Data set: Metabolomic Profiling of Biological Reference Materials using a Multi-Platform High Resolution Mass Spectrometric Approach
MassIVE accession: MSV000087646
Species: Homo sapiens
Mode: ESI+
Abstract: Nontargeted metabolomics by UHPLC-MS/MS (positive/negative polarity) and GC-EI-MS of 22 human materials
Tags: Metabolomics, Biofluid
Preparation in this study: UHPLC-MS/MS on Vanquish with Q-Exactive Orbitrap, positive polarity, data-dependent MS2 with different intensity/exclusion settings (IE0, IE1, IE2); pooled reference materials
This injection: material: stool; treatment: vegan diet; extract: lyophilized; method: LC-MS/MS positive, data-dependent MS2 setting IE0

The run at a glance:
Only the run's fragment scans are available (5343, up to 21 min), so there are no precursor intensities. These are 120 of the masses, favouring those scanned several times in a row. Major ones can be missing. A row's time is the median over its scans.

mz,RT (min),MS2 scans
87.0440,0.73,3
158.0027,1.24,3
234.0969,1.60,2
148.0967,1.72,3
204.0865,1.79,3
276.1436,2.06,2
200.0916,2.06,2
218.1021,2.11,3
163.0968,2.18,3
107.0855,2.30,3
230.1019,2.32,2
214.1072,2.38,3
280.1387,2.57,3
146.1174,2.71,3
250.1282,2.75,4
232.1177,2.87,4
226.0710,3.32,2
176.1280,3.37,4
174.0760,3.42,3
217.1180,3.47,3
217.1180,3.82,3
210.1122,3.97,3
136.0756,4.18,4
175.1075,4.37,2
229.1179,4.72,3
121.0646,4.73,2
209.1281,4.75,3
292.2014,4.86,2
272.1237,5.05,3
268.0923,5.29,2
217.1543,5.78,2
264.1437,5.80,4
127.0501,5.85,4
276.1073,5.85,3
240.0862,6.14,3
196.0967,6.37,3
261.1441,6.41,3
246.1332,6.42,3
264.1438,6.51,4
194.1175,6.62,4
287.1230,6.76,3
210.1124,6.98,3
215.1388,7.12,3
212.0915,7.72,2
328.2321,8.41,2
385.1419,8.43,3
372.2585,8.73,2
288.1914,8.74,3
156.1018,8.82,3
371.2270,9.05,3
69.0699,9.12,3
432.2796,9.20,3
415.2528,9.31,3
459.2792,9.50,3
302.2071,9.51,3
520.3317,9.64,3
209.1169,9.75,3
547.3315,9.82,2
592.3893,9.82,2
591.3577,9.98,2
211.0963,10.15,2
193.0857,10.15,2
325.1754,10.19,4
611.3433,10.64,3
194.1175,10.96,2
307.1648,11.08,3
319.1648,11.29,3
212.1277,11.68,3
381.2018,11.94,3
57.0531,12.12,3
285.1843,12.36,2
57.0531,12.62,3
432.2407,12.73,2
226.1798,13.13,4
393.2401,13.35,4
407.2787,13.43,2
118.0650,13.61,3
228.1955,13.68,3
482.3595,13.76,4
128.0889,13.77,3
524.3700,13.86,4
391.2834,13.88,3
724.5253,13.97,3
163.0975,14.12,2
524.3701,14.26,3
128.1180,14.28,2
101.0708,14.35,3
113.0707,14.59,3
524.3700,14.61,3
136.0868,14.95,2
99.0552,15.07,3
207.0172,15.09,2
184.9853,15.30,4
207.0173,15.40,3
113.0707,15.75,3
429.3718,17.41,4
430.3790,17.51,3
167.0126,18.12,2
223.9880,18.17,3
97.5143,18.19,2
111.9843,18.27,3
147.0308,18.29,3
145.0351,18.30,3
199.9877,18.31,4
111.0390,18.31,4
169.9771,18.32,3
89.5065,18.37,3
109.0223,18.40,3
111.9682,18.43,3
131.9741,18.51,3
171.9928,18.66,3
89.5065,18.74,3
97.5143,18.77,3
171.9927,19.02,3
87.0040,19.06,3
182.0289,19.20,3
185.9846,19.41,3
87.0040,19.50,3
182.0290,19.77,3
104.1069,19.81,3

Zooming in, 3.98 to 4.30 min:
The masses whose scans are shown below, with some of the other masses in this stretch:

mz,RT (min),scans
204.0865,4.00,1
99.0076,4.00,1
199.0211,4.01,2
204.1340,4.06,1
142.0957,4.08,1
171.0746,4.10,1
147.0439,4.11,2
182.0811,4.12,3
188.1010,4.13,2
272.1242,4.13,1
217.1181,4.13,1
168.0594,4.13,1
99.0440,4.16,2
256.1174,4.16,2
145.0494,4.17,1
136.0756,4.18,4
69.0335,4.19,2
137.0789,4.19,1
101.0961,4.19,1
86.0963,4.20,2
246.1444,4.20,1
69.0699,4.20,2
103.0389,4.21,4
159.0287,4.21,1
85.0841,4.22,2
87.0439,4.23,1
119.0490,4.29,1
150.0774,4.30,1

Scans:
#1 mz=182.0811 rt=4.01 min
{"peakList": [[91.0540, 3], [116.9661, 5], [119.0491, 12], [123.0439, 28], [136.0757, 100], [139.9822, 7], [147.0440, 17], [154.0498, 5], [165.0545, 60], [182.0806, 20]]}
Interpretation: [M+H]+, C9H11NO3, NC(Cc1ccc(O)cc1)C(=O)O, Tyrosine [level 2]. Class: Organic acids and derivatives / Carboxylic acids and derivatives.

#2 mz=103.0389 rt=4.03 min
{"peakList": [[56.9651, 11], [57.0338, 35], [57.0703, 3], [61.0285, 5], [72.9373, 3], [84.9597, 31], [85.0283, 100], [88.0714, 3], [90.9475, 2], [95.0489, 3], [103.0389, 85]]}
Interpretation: Ion C4H7O3+, likely [M+H]+ of C4H6O3; structure open.
Possible structures for C4H6O3 [M+H]+ (probability):
Acetoacetic acid, CC(=O)CC(=O)O: 0.09
O=C1CC(O)CO1: 0.06
3,4-dihydroxybut-3-en-2-one, CC(=O)C(O)=CO: 0.05
not listed: 0.80

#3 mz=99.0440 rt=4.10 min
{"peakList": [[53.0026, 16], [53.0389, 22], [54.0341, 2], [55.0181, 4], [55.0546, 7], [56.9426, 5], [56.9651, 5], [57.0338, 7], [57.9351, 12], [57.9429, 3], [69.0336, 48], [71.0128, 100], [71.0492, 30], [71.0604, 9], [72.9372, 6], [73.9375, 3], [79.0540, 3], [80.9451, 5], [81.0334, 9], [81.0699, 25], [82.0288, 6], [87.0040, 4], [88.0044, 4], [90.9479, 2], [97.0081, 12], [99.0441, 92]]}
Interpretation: Composition C5H7O2+; not identified further.

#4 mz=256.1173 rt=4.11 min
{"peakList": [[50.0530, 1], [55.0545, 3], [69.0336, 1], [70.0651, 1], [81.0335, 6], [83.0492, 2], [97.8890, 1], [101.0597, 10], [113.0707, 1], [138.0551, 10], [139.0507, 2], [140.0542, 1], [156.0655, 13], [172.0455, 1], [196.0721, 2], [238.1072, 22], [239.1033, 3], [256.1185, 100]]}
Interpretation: Composition C12H18NO5+; not identified further.

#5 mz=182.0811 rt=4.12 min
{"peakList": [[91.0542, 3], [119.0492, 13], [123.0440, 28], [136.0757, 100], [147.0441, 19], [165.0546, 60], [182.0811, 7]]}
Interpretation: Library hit: Tyrosine; C9H11NO3; [M+H]+; NC(Cc1ccc(O)cc1)C(=O)O. Class: Organic acids and derivatives > Carboxylic acids and derivatives.

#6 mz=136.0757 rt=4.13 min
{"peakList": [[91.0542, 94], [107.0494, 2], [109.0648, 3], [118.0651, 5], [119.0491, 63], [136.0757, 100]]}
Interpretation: Composition C8H10NO+; not identified further. Possibly formed in the source.

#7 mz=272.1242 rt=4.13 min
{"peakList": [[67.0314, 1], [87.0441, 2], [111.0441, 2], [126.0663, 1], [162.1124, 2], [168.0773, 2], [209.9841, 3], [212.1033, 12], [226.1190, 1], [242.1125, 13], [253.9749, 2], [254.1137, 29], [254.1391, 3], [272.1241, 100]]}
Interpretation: Ion C11H18N3O5+, likely [M+H]+ of C11H17N3O5; structure open.

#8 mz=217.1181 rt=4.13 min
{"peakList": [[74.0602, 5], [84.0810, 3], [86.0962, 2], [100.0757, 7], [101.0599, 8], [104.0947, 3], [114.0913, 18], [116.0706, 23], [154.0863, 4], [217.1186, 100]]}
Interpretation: Ion C9H17N2O4+, likely [M+H]+ of C9H16N2O4; structure open. Class: Carboxylic acids and derivatives.
Possible structures for C9H16N2O4 [M+H]+ (probability):
H-thr-pro-oh, CC(O)C(N)C(=O)N1CCCC1C(=O)O: 0.15
not listed: 0.85

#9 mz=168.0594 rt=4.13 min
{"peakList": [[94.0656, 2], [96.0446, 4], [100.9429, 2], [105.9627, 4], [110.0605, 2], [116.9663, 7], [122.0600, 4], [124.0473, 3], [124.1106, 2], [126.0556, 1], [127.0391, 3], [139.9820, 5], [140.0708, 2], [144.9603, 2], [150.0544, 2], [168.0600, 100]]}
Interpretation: By mass alone: 94.0656 C6H8N+.

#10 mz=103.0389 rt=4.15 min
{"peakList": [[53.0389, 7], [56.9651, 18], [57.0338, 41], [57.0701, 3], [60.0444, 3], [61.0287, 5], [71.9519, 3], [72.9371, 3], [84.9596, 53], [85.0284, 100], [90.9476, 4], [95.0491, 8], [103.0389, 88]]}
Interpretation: Ion C4H7O3+, likely [M+H]+ of C4H6O3; structure open.
Possible structures for C4H6O3 [M+H]+ (probability):
Acetoacetic acid, CC(=O)CC(=O)O: 0.09
O=C1CC(O)CO1: 0.06
3,4-dihydroxybut-3-en-2-one, CC(=O)C(O)=CO: 0.05
not listed: 0.80

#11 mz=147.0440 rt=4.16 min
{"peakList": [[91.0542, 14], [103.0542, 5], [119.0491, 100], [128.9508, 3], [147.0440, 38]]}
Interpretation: Composition C9H7O2+; not identified further. Possibly formed in the source.

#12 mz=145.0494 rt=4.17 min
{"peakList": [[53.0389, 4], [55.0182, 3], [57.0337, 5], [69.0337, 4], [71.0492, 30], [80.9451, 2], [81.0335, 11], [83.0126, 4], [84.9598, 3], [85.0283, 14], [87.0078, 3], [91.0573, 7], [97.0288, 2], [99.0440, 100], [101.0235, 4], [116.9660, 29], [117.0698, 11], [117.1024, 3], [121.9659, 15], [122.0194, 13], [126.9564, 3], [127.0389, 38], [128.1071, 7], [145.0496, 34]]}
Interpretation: Composition C6H9O4+; not identified further.

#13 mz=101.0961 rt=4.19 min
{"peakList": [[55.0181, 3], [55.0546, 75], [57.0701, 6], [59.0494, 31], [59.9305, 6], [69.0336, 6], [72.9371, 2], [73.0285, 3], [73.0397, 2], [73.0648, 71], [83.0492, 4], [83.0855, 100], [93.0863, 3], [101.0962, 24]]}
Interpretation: Ion C6H13O+, likely [M+H]+ of C6H12O; structure open.

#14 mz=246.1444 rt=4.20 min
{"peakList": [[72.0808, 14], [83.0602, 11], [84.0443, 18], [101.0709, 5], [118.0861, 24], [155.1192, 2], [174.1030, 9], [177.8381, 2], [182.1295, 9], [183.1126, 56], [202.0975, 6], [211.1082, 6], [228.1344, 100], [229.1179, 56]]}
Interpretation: Ion C10H20N3O4+, likely [M+H]+ of C10H19N3O4; structure open. Class: Carboxylic acids and derivatives.
Possible structures for C10H19N3O4 [M+H]+ (probability):
Glutaminyl-Valine, CC(C)C(NC(=O)C(N)CCC(N)=O)C(=O)O: 0.45
not listed: 0.55

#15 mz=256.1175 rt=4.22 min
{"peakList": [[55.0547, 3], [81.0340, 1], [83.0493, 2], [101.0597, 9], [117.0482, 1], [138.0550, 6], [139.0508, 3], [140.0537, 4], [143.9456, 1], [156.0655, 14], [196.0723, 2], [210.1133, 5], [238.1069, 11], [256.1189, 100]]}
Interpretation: Composition C12H18NO5+; not identified further.

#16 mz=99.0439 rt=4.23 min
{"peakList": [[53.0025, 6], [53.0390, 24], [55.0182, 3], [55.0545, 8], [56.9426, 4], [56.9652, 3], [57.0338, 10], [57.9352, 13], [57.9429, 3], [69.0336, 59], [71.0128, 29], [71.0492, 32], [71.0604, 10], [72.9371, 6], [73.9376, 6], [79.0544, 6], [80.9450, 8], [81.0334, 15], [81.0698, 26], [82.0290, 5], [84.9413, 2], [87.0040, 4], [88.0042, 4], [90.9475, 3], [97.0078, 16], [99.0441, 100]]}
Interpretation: Composition C5H7O2+; not identified further.

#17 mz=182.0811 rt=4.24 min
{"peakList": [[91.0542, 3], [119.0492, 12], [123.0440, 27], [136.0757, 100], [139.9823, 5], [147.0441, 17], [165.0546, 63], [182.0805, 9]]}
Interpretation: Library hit: Tyrosine; C9H11NO3; [M+H]+; NC(Cc1ccc(O)cc1)C(=O)O. Class: Organic acids and derivatives > Carboxylic acids and derivatives.

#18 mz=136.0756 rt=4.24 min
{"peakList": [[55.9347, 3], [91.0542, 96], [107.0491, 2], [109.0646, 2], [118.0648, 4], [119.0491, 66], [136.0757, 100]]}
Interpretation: Composition C8H10NO+; not identified further. Possibly formed in the source.

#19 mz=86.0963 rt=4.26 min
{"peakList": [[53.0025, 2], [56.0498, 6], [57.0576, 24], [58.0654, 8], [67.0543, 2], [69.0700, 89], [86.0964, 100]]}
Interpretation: Ion C5H12N+, likely [M+H]+ of C5H11N; structure open.

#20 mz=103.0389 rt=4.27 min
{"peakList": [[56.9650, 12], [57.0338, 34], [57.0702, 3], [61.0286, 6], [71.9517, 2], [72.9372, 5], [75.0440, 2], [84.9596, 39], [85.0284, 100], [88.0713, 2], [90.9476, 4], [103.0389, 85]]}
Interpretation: Ion C4H7O3+, likely [M+H]+ of C4H6O3; structure open.
Possible structures for C4H6O3 [M+H]+ (probability):
Acetoacetic acid, CC(=O)CC(=O)O: 0.09
O=C1CC(O)CO1: 0.06
3,4-dihydroxybut-3-en-2-one, CC(=O)C(O)=CO: 0.05
not listed: 0.80

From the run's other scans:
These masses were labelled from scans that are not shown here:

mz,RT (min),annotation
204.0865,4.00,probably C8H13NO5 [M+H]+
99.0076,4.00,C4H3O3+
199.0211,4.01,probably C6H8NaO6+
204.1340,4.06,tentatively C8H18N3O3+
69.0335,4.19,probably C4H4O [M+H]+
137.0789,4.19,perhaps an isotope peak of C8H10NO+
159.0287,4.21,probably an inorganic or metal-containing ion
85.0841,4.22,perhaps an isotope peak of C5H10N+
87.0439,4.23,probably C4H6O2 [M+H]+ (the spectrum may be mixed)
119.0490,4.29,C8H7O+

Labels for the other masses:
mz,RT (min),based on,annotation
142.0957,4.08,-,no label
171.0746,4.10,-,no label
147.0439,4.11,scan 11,C9H7O2+
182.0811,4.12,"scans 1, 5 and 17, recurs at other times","putatively Tyrosine, C9H11NO3 [M+H]+ (perhaps background, or a peak's tail)"
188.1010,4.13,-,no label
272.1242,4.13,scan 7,probably C11H17N3O5 [M+H]+
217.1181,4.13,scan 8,probably C9H16N2O4 [M+H]+
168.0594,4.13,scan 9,no label
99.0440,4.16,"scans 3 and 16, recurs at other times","C5H7O2+ (perhaps background, or a peak's tail)"
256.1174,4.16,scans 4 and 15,C12H18NO5+
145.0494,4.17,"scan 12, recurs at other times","C6H9O4+ (perhaps background, or a peak's tail)"
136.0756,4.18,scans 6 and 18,C8H10NO+
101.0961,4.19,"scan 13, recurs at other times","probably C6H12O [M+H]+ (perhaps background, or a peak's tail)"
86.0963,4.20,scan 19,probably C5H11N [M+H]+
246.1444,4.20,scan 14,probably C10H19N3O4 [M+H]+
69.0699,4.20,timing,probably [M+H-NH3]+ of the molecule that gives 86.0963 (C5H11N)
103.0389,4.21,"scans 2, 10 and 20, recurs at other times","probably C4H6O3 [M+H]+ (perhaps background, or a peak's tail)"
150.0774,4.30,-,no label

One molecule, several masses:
- At 4.20 min, 2 masses probably come from one molecule, C5H11N: 86.0963 [M+H]+ and 69.0699 [M+H-NH3]+.